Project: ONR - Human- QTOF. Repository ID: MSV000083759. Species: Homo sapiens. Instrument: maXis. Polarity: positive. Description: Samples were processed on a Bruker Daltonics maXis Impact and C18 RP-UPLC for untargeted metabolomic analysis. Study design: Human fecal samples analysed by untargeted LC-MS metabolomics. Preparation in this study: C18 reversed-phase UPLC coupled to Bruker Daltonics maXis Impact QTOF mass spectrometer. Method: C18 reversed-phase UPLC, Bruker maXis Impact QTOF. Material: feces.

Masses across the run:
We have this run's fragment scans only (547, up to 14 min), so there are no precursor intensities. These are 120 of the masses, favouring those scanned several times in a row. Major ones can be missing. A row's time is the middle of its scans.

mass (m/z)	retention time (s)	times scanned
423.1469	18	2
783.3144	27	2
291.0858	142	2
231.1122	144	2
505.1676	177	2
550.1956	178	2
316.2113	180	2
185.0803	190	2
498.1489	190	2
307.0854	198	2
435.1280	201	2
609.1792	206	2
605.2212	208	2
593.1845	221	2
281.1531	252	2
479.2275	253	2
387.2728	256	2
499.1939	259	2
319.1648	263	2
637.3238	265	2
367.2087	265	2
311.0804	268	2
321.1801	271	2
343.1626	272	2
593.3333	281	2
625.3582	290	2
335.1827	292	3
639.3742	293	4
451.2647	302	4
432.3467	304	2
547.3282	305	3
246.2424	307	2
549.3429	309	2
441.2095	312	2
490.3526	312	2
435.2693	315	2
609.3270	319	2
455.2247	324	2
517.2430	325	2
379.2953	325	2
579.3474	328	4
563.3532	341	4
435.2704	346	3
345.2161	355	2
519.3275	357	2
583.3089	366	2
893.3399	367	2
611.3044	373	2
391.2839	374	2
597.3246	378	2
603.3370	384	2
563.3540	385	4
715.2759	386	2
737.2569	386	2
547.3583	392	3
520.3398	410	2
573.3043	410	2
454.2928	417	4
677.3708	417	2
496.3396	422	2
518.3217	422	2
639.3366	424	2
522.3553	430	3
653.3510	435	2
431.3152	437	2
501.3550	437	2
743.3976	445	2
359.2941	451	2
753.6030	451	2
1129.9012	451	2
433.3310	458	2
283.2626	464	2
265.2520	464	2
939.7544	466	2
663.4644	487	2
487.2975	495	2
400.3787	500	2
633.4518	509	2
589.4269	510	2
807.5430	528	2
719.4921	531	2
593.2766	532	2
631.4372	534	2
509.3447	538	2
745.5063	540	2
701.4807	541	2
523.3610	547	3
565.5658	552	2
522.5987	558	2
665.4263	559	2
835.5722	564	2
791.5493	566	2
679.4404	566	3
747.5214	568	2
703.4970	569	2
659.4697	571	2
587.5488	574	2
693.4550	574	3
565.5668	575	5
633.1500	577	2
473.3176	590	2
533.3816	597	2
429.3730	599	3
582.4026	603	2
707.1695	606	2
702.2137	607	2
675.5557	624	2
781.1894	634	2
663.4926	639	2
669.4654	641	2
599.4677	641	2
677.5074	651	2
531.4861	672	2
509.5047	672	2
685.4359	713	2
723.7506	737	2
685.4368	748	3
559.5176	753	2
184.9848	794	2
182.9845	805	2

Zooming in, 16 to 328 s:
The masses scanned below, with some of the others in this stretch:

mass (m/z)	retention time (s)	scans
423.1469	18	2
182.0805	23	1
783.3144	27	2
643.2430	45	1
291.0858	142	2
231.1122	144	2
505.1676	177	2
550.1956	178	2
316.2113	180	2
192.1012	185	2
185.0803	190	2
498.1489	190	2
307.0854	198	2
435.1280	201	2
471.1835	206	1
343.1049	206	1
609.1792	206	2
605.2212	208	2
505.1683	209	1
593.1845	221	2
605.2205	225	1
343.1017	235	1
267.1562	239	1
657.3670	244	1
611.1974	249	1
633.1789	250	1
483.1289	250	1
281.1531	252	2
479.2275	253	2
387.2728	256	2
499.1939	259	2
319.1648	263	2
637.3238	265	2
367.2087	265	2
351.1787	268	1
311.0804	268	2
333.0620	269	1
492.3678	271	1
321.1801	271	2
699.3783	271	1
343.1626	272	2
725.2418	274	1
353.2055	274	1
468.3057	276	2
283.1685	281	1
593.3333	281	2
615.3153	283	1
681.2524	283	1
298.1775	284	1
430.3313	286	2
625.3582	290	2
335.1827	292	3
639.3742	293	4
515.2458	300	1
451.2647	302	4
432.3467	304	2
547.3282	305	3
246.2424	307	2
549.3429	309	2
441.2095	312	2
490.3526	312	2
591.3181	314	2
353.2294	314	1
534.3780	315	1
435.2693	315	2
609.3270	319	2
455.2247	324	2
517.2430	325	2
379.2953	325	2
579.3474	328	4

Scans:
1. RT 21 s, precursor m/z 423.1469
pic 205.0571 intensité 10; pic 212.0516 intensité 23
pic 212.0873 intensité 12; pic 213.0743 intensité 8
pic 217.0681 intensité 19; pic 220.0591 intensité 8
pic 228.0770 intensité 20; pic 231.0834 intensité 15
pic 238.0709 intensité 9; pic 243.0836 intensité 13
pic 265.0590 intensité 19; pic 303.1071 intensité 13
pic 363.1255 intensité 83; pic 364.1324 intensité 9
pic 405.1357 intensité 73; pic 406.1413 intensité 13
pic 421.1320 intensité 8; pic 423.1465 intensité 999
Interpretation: Tentative composition C15H28NaO12+. (p = 0.56).
Peak formulas, by exact mass:
- 213.0743 C10H13O5+
- 217.0681 C7H14NaO6+
- 228.0770 C14H12O3+•
- 231.0834 C8H16NaO6+
- 243.0836 C9H16NaO6+
- 303.1071 C13H19O8+
- 363.1255 C13H24NaO10+ loss of C2H4O2
- 405.1357 C15H26NaO11+ loss of H2O
- 423.1465 C15H28NaO12+ (precursor)

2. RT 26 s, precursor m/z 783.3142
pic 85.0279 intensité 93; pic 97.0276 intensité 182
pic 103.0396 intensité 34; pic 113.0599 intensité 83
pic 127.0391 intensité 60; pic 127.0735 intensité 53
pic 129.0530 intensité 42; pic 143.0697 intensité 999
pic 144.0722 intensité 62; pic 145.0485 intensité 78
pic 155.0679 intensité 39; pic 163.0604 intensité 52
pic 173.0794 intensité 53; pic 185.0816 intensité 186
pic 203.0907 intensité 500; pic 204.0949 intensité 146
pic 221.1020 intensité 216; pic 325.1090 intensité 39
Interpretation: Low-mass fragments fit 127.0391 C6H7O3+, 113.0599 C6H9O2+, 85.0279 C4H5O2+. No formula scored well. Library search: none.

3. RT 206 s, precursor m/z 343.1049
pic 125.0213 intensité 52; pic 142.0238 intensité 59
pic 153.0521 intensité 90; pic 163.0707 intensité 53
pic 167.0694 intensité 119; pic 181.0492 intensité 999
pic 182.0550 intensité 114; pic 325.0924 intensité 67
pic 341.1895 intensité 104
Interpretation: Formula candidates: C16H15N4O5+, score 0.09. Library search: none.

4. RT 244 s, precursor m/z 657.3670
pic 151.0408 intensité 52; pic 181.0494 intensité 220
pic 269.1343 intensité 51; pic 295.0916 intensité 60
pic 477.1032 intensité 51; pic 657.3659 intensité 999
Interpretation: Likely HO-PEG14-OH, OCCOCCOCCOCCOCCOCCOCCOCCOCCOCCOCCOCCOCCOCCO (C28H58O15, [M+Na]+). Another ion of the same compound would help confirm this. (p = 0.76).
Peak formulas, by exact mass:
- 181.0494 C9H9O4+
- 657.3659 C28H58NaO15+ (precursor)

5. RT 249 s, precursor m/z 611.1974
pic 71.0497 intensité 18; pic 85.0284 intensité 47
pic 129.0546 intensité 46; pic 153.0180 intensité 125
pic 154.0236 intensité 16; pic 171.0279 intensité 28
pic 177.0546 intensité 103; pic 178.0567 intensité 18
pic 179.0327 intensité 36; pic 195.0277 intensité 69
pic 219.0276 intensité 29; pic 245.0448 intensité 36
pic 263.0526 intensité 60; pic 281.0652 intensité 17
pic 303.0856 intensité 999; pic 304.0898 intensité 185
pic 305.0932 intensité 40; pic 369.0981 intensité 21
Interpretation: Tentatively Hesperidin, COc1ccc(C2CC(=O)c3c(O)cc(OC4OC(COC5OC(C)C(O)C(O)C5O)C(O)C(O)C4O)cc3O2)cc1O or a related isomer (C28H34O15, [M+H]+). (p = 0.52). Class: Flavonoids.
Peak formulas, by exact mass:
- 85.0284 C4H5O2+
- 129.0546 C6H9O3+
- 153.0180 C7H5O4+
- 177.0546 C10H9O3+
- 195.0277 C9H7O5+
- 303.0856 C16H15O6+

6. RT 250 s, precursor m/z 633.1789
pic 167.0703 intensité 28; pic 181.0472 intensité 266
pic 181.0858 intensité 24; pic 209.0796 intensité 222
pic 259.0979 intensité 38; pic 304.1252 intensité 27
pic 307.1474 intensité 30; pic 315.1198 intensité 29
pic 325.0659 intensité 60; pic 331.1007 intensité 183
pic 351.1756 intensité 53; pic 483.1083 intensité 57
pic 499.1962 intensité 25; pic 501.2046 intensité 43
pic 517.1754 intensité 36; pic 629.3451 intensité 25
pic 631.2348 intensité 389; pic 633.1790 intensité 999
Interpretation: Appears at about the same time as scan 5, and the two masses fit one molecule, C28H34O15, as [M+H]+ there and [M+Na]+ here. That would make the ion C28H34NaO15+.
Peak formulas, by exact mass:
- 167.0703 C9H11O3+
- 181.0472 C7H10NaO4+
- 181.0858 C10H13O3+
- 209.0796 C11H13O4+
- 307.1474 C24H19+
- 315.1198 C16H20NaO5+
- 351.1756 C17H28NaO6+
- 483.1083 C19H24NaO13+
- 633.1790 C28H34NaO15+ (precursor)

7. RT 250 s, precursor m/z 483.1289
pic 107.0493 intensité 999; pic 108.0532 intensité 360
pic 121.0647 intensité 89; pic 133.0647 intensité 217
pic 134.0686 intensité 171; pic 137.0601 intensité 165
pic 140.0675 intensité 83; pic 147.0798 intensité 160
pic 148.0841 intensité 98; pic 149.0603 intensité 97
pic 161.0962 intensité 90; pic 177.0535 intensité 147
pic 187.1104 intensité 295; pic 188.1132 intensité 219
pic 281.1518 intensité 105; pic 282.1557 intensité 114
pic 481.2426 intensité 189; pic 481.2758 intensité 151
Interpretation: Low-mass fragments fit 137.0601 C8H9O2+, 121.0647 C8H9O+, 107.0493 C7H7O+. No formula scored well. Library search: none.

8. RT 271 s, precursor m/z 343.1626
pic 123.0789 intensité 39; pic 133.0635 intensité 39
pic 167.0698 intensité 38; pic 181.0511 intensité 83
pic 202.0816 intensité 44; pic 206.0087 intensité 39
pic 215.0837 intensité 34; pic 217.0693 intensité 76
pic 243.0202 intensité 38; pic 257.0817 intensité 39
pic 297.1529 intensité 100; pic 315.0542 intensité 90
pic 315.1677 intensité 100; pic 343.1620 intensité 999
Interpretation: Tentative composition C17H24N2NaO4+. (p = 0.56).
Peak formulas, by exact mass:
- 133.0635 C9H9O+
- 167.0698 C9H11O3+
- 181.0511 C12H7NO+•
- 217.0693 C10H12NNaO3+•
- 315.1677 C16H24N2NaO3+ loss of CO
- 343.1620 C17H24N2NaO4+ (precursor)

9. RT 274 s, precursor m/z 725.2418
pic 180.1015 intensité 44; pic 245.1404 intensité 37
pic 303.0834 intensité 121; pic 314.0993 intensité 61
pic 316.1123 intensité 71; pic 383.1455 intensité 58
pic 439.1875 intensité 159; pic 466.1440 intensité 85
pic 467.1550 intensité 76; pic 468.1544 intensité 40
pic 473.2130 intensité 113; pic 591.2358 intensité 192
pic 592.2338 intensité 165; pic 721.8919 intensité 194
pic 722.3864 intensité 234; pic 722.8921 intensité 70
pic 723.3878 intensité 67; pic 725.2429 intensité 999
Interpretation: Composition C35H42NaO15+; not identified further. This scan alone may not settle the call.

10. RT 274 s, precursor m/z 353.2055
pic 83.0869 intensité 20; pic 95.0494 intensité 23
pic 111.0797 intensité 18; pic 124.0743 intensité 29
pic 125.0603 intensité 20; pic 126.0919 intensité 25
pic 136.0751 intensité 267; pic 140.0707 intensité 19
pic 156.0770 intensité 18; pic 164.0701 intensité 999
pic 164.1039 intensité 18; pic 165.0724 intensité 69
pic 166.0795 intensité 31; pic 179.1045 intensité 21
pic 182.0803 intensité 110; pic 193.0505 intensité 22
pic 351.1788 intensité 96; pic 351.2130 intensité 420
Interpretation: Tentative composition C18H29N2O5+. This scan alone may not settle the call. (p = 0.68).
Peak formulas, by exact mass:
- 136.0751 C8H10NO+
- 164.0701 C9H10NO2+
- 182.0803 C9H12NO3+

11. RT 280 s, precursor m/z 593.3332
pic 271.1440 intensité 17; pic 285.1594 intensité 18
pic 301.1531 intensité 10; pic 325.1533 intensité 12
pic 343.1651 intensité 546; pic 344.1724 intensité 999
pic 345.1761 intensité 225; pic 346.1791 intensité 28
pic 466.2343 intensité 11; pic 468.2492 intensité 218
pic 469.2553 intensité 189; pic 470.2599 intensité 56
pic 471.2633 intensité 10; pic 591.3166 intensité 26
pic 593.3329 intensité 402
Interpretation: Ion C33H45N4O6+, likely [M+H]+ of C33H44N4O6; structure open. (p = 0.73).
Possible structures for C33H44N4O6 [M+H]+ (probability):
- 0.16 CCC1=C(C)C(Cc2[nH]c(C=C3N=C(CC4NC(=O)C(C)C4CC)C(C)=C3CCC(=O)O)c(CCC(=O)O)c2C)NC1=O (in silico)
- 0.84 something else
Peak formulas, by exact mass:
- 343.1651 C19H23N2O4+
- 344.1724 C19H24N2O4+•
- 468.2492 C26H34N3O5+
- 593.3329 C33H45N4O6+ (precursor)

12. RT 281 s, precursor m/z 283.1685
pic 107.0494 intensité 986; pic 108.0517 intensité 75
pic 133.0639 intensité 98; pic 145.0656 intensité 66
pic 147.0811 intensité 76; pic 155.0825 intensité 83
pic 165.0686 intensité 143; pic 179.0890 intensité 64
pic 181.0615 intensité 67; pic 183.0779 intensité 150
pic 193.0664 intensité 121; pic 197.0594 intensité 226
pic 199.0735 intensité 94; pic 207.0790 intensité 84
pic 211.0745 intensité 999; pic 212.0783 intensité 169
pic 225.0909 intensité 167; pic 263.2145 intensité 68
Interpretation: Composition C19H23O2+; not identified further. This scan alone may not settle the call. (p = 0.94).
Peak formulas, by exact mass:
- 107.0494 C7H7O+
- 133.0639 C9H9O+
- 147.0811 C10H11O+
- 165.0686 C13H9+
- 197.0594 C13H9O2+ loss of C6H14
- 211.0745 C14H11O2+ loss of C5H12
- 225.0909 C15H13O2+ loss of C4H10

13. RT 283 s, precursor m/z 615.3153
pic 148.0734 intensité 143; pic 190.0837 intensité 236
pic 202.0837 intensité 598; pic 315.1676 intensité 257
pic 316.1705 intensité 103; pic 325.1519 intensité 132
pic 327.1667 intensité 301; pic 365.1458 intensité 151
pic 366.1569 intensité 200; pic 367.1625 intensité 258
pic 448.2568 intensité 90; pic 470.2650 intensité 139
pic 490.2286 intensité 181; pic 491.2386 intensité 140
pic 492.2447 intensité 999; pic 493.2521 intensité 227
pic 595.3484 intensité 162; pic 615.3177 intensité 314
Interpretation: Elutes with scan 11, and together they fit one molecule, C33H44N4O6, as [M+H]+ there and [M+Na]+ here. [M+Na]+ of C33H44N4O6; best candidate, uncertain: Urobilinogen, CCC1=C(C)C(Cc2[nH]c(Cc3[nH]c(CC4NC(=O)C(C)=C4CC)c(C)c3CCC(=O)O)c(CCC(=O)O)c2C)NC1=O. (p = 0.52). Class: Tetrapyrroles and derivatives.
Possible structures for C33H44N4O6 [M+Na]+ (probability):
- 0.52 Urobilinogen, CCC1=C(C)C(Cc2[nH]c(Cc3[nH]c(CC4NC(=O)C(C)=C4CC)c(C)c3CCC(=O)O)c(CCC(=O)O)c2C)NC1=O
- 0.07 CCC1=C(C)C(Cc2[nH]c(Cc3[nH]c(CC4NC(=O)C(CC)=C4C)c(C)c3CCC(=O)O)c(CCC(=O)O)c2C)NC1=O
- 0.41 something else
Peak formulas, by exact mass:
- 148.0734 C7H11NNaO+
- 190.0837 C9H13NNaO2+
- 202.0837 C10H13NNaO2+
- 315.1676 C16H24N2NaO3+
- 325.1519 C17H22N2NaO3+
- 366.1569 C22H21N3NaO+
- 490.2286 C26H33N3NaO5+
- 491.2386 C28H36NaO6+
- 492.2447 C26H35N3NaO5+
- 493.2521 C26H36N3NaO5+•
- 615.3177 C33H44N4NaO6+ (precursor)

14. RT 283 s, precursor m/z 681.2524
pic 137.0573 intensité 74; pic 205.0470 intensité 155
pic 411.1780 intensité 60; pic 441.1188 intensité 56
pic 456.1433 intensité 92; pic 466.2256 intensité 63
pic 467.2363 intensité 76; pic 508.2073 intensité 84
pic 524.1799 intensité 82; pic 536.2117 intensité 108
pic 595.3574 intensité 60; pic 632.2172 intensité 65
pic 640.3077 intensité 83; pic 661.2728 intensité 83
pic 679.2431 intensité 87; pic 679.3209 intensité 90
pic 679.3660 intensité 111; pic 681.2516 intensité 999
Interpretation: Tentative composition C34H42NaO13+. Another ion of the same compound would help confirm this.

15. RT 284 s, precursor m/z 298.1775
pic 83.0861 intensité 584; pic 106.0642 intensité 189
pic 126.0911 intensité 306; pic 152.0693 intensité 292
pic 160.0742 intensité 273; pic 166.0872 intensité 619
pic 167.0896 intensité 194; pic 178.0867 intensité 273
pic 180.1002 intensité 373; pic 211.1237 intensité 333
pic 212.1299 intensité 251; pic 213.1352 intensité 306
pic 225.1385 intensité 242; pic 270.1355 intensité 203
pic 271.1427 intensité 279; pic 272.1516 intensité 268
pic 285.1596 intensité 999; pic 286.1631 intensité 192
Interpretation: Low-mass fragments fit 126.0911 C7H12NO+, 106.0642 C7H8N+, 83.0861 C6H11+. No formula scored well. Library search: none.

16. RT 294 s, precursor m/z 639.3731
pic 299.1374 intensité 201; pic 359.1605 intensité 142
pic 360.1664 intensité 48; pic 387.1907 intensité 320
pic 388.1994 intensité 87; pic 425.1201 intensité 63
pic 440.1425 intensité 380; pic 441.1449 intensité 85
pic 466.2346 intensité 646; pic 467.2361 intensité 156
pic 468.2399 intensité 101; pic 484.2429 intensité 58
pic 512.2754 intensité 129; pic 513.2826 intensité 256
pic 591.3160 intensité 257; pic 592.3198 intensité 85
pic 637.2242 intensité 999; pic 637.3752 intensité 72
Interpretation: Ion C35H51N4O7+, likely [M+H]+ of C35H50N4O7; structure open. This scan alone may not settle the call. (p = 0.87).
Peak formulas, by exact mass:
- 299.1374 C17H19N2O3+
- 359.1605 C19H23N2O5+
- 387.1907 C21H27N2O5+
- 388.1994 C24H26N3O2+
- 440.1425 C22H22N3O7+
- 484.2429 C26H34N3O6+
- 512.2754 C28H38N3O6+
- 513.2826 C30H41O7+
- 591.3160 C33H43N4O6+

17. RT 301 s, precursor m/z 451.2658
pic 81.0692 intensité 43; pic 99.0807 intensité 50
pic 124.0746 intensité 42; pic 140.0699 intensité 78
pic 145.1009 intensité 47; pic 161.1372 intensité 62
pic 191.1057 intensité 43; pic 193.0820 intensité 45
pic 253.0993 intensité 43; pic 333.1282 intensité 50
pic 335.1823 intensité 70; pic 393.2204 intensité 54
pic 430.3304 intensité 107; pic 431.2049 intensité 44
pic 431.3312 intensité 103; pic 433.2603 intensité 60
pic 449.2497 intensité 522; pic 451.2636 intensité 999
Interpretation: Low-mass fragments fit 145.1009 C11H13+, 99.0807 C6H11O+, 81.0692 C6H9+. No formula scored well. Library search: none.

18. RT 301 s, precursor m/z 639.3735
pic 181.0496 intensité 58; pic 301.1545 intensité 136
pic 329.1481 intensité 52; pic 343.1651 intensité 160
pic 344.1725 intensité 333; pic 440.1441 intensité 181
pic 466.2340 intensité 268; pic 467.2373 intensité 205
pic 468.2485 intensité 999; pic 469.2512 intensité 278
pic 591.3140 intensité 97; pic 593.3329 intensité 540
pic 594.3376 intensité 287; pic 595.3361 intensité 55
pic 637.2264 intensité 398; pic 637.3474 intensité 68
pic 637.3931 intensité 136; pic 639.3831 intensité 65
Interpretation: Ion C35H51N4O7+, likely [M+H]+ of C35H50N4O7; structure open. This scan alone may not settle the call. (p = 0.85).
Peak formulas, by exact mass:
- 301.1545 C17H21N2O3+
- 329.1481 C18H21N2O4+
- 343.1651 C19H23N2O4+
- 344.1725 C19H24N2O4+•
- 440.1441 C22H22N3O7+
- 468.2485 C26H34N3O5+
- 591.3140 C33H43N4O6+
- 593.3329 C33H45N4O6+ loss of C2H6O
- 594.3376 C33H46N4O6+•

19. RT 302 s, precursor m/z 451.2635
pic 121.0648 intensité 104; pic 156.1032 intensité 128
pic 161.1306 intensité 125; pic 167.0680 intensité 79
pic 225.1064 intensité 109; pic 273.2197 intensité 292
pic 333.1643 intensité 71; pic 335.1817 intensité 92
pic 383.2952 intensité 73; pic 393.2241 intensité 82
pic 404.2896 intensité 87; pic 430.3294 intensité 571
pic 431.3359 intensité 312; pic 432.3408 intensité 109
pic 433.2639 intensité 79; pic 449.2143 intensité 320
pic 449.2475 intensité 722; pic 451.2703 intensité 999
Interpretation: Low-mass fragments fit 121.0648 C8H9O+. No formula scored well. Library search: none.

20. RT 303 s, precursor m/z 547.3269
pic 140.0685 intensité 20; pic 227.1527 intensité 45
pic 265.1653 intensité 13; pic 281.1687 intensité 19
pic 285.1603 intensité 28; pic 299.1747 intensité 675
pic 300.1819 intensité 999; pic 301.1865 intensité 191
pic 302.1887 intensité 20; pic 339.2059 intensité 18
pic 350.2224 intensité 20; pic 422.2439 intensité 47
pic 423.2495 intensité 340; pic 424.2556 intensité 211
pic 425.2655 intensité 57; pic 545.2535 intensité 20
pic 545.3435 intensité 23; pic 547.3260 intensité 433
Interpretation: Ion C32H43N4O4+, likely [M+H]+ of C32H42N4O4; structure open. (p = 0.79).
Peak formulas, by exact mass:
- 227.1527 C15H19N2+
- 299.1747 C18H23N2O2+
- 300.1819 C18H24N2O2+•
- 422.2439 C25H32N3O3+
- 423.2495 C25H33N3O3+•
- 547.3260 C32H43N4O4+ (precursor)

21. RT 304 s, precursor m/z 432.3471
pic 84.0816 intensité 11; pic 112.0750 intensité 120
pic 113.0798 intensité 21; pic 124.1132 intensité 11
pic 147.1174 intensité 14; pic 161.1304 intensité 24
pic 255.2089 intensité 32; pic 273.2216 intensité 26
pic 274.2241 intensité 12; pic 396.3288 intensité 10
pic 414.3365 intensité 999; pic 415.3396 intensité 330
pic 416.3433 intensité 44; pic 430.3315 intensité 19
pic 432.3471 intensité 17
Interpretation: Tentatively CC1CNC2C(C)C3C(CC4C5CCC6CC(O)CCC6(C)C5CCC43C)OC2(O)C1 or a related isomer (C27H45NO3, [M+H]+). (p = 0.51).
Possible structures for C27H45NO3 [M+H]+ (probability):
- 0.35 CC1CNC2C(C)C3C(CC4C5CCC6CC(O)CCC6(C)C5CCC43C)OC2(O)C1
- 0.06 CC1CNC2(CC1O)OC1CC3C4CCC5CC(O)CCC5(C)C4CCC3(C)C1C2C
- 0.03 Peimine, CC1CCC2N(C1)CC1C3CC4C(CC(O)C5CC(O)CCC54C)C3CCC1C2(C)O
- 0.56 something else
Peak formulas, by exact mass:
- 112.0750 C6H10NO+
- 414.3365 C27H44NO2+ loss of H2O
- 432.3471 C27H46NO3+ (precursor)

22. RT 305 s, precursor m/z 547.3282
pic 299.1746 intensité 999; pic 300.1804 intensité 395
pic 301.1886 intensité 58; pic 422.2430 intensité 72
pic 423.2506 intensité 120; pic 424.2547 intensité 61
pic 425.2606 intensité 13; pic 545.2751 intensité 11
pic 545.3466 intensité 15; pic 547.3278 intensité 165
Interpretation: Ion C32H43N4O4+, likely [M+H]+ of C32H42N4O4; structure open. (p = 0.80).
Peak formulas, by exact mass:
- 299.1746 C18H23N2O2+
- 422.2430 C25H32N3O3+
- 547.3278 C32H43N4O4+ (precursor)

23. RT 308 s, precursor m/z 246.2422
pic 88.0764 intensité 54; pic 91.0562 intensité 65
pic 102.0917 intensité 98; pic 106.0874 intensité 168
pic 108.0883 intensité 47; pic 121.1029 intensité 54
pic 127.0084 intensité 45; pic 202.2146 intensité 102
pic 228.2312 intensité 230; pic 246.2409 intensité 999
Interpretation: Composition C14H32NO2+; not identified further. This scan alone may not settle the call.

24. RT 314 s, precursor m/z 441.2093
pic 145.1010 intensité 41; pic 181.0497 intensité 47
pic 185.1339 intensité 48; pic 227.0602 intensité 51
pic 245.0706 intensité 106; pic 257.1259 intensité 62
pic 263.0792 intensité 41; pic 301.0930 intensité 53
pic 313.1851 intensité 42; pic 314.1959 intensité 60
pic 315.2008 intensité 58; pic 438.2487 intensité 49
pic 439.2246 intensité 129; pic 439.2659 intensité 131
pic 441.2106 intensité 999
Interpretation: Composition C20H34NaO9+; not identified further. This scan alone may not settle the call.

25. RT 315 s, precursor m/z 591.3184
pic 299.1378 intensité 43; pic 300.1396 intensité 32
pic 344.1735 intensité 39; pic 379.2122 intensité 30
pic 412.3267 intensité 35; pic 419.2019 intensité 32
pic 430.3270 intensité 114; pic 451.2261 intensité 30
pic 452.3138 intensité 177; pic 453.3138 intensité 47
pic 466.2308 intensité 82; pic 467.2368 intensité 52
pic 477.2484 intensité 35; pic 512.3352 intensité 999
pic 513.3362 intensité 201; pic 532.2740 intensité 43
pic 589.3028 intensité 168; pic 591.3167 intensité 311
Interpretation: Tentative composition C33H43N4O6+. Another ion of the same compound would help confirm this. Some main peaks are unassigned, so the spectrum may be mixed.

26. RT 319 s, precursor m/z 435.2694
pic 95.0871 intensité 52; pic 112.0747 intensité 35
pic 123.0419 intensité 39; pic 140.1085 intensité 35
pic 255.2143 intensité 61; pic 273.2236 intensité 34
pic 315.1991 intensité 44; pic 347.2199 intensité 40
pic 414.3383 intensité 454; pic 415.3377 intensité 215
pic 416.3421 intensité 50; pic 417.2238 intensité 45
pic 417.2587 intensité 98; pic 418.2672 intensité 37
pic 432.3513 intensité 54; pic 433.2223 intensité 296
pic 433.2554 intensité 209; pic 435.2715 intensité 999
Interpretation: Neutral losses: H2O to 417.2587. No formula scored well. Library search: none.

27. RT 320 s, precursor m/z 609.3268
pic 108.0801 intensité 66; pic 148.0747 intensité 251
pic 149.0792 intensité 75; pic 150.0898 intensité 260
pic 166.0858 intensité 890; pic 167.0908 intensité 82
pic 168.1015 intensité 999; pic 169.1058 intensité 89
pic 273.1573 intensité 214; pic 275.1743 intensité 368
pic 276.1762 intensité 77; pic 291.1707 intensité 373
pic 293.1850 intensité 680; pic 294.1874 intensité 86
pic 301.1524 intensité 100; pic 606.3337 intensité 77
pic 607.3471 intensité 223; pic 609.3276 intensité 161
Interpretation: Ion C33H45N4O7+, likely [M+H]+ of C33H44N4O7; structure open. (p = 0.87).
Possible structures for C33H44N4O7 [M+H]+ (probability):
- 0.10 CCC1=C(C)C(Cc2[nH]c(Cc3[nH]c(CC4NC(=O)C(C)=C4CCO)c(C)c3CCC(=O)O)c(CCC(=O)O)c2C)NC1=O
- 0.90 something else
Peak formulas, by exact mass:
- 108.0801 C7H10N+
- 148.0747 C9H10NO+
- 150.0898 C7H10N4+•
- 166.0858 C9H12NO2+
- 168.1015 C9H14NO2+
- 275.1743 C16H23N2O2+
- 291.1707 C16H23N2O3+
- 293.1850 C16H25N2O3+
- 301.1524 C17H21N2O3+
- 609.3276 C33H45N4O7+ (precursor)

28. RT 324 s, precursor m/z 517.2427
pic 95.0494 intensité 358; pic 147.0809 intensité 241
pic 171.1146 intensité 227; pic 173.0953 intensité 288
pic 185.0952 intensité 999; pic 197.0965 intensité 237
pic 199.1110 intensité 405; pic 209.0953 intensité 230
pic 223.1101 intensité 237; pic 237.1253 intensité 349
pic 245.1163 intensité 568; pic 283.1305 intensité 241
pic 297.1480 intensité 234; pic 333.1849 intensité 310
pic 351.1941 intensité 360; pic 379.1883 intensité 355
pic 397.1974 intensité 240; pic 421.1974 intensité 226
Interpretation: Ion C28H37O9+, likely [M+H]+ of C28H36O9; structure open. (p = 0.88).
Peak formulas, by exact mass:
- 95.0494 C6H7O+
- 147.0809 C10H11O+
- 173.0953 C12H13O+
- 185.0952 C13H13O+
- 197.0965 C14H13O+
- 199.1110 C14H15O+
- 209.0953 C15H13O+
- 223.1101 C16H15O+
- 245.1163 C15H17O3+
- 297.1480 C19H21O3+
- 333.1849 C23H25O2+
- 351.1941 C23H27O3+
- 379.1883 C24H27O4+

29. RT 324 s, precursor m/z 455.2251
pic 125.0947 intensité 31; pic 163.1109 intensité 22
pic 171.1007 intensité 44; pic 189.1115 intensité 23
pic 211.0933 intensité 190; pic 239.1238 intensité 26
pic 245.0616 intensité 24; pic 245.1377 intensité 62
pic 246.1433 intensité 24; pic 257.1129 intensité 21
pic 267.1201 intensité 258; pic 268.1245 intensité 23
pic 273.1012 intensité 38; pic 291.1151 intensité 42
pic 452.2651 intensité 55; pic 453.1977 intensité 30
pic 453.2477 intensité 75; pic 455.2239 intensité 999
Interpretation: Tentative composition C21H36NaO9+.
Peak formulas, by exact mass:
- 163.1109 C11H15O+
- 171.1007 C9H15O3+
- 189.1115 C9H17O4+
- 211.0933 C9H16NaO4+
- 239.1238 C11H20NaO4+
- 245.0616 C8H14NaO7+
- 245.1377 C12H21O5+
- 267.1201 C12H20NaO5+
- 455.2239 C21H36NaO9+ (precursor)

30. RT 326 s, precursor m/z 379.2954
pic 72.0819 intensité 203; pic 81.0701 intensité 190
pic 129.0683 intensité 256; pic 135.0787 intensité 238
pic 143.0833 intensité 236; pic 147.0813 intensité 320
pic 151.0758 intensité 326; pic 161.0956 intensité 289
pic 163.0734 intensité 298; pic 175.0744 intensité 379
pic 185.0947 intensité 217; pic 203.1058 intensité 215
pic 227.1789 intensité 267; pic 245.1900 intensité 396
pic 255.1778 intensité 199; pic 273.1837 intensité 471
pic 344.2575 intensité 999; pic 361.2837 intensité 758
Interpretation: Tentative composition C22H39N2O3+. (p = 0.54).
Peak formulas, by exact mass:
- 81.0701 C6H9+
- 151.0758 C9H11O2+
- 161.0956 C11H13O+
- 175.0744 C11H11O2+
- 185.0947 C13H13O+
- 203.1058 C13H15O2+
- 245.1900 C17H25O+
- 344.2575 C22H34NO2+ loss of H2O + NH3
- 361.2837 C22H37N2O2+ loss of H2O

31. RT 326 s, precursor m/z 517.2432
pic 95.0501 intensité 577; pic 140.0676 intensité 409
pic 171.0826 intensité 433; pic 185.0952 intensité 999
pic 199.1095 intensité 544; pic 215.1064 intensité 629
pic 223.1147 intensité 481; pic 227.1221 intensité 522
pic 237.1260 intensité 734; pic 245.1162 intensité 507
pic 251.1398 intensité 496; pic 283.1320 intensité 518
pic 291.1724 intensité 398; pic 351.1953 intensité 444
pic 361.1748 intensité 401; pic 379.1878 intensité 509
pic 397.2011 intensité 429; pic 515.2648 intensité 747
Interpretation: Tentative composition C28H37O9+. (p = 0.84).
Peak formulas, by exact mass:
- 185.0952 C13H13O+
- 215.1064 C14H15O2+
- 237.1260 C17H17O+
- 245.1162 C15H17O3+
- 283.1320 C18H19O3+
- 291.1724 C21H23O+
- 351.1953 C23H27O3+
- 379.1878 C24H27O4+
- 397.2011 C24H29O5+

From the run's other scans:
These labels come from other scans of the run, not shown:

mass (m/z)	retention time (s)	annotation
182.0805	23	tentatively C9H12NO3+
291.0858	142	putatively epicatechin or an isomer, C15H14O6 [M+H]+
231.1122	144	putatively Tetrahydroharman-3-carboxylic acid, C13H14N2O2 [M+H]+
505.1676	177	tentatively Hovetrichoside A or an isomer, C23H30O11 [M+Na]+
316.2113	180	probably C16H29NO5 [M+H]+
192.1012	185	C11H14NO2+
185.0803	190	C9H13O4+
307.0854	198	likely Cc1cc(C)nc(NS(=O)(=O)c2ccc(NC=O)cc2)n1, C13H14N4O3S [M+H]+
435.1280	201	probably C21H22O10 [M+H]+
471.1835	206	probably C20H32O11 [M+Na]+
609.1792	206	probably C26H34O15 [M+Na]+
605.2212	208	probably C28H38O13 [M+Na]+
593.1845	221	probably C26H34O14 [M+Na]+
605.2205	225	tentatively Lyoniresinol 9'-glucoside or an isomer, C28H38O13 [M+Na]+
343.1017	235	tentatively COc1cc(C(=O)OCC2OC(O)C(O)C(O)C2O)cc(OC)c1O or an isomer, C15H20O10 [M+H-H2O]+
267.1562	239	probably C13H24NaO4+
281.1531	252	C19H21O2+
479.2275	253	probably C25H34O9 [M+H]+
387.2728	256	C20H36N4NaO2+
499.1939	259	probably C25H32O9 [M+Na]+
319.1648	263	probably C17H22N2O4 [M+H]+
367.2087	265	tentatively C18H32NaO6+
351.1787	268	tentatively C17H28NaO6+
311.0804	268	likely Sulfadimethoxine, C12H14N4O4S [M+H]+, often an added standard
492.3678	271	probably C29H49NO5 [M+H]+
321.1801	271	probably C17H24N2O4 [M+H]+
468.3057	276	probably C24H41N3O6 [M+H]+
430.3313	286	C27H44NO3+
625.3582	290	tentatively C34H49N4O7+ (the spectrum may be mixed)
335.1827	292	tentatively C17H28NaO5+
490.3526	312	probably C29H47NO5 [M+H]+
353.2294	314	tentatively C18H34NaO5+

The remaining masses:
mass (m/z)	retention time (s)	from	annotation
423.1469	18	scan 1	tentatively C15H28NaO12+
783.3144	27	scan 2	unknown
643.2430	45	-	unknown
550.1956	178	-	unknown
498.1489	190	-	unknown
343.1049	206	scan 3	unknown
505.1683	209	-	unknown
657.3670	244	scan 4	likely HO-PEG14-OH, C28H58O15 [M+Na]+, usually a lab contaminant
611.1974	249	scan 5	tentatively Hesperidin or an isomer, C28H34O15 [M+H]+
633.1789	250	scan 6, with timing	probably [M+Na]+ of the molecule that gives 611.1974 (tentatively Hesperidin or an isomer)
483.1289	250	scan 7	unknown
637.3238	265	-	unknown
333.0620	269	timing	probably [M+Na]+ of the molecule that gives 311.0804 (likely Sulfadimethoxine), often an added standard
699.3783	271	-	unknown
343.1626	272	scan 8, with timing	probably [M+Na]+ of the molecule that gives 321.1801 (C17H24N2O4)
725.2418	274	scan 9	probably C35H42NaO15+
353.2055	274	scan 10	tentatively C18H29N2O5+
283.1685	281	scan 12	probably C19H23O2+
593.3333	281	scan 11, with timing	probably [M+H]+ of the molecule that gives 615.3153 (tentatively Urobilinogen)
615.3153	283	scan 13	tentatively Urobilinogen, C33H44N4O6 [M+Na]+
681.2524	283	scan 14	tentatively C34H42NaO13+
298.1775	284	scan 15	unknown
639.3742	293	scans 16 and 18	probably C35H50N4O7 [M+H]+
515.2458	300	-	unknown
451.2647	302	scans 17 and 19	unknown
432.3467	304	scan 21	tentatively CC1CNC2C(C)C3C(CC4C5CCC6CC(O)CCC6(C)C5CCC43C)OC2(O)C1 or an isomer, C27H45NO3 [M+H]+
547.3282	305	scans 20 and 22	probably C32H42N4O4 [M+H]+
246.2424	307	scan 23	probably C14H32NO2+
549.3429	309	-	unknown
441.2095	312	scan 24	probably C20H34NaO9+
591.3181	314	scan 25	tentatively C33H43N4O6+ (the spectrum may be mixed)
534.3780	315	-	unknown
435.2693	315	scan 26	unknown
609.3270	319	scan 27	probably C33H44N4O7 [M+H]+
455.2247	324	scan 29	tentatively C21H36NaO9+
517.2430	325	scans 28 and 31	probably C28H36O9 [M+H]+
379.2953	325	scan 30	tentatively C22H39N2O3+
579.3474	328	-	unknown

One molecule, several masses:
- At 249 s, 2 masses probably come from one molecule, tentatively Hesperidin or an isomer (C28H34O15): 611.1974 [M+H]+ and 633.1789 [M+Na]+.
- At 268 s, 2 masses probably come from one molecule, likely Sulfadimethoxine (C12H14N4O4S), often an added standard: 311.0804 [M+H]+ and 333.0620 [M+Na]+.
- At 271 s, 2 masses probably come from one molecule, C17H24N2O4: 321.1801 [M+H]+ and 343.1626 [M+Na]+.
- At 283 s, 2 masses probably come from one molecule, tentatively Urobilinogen (C33H44N4O6): 615.3153 [M+Na]+ and 593.3333 [M+H]+.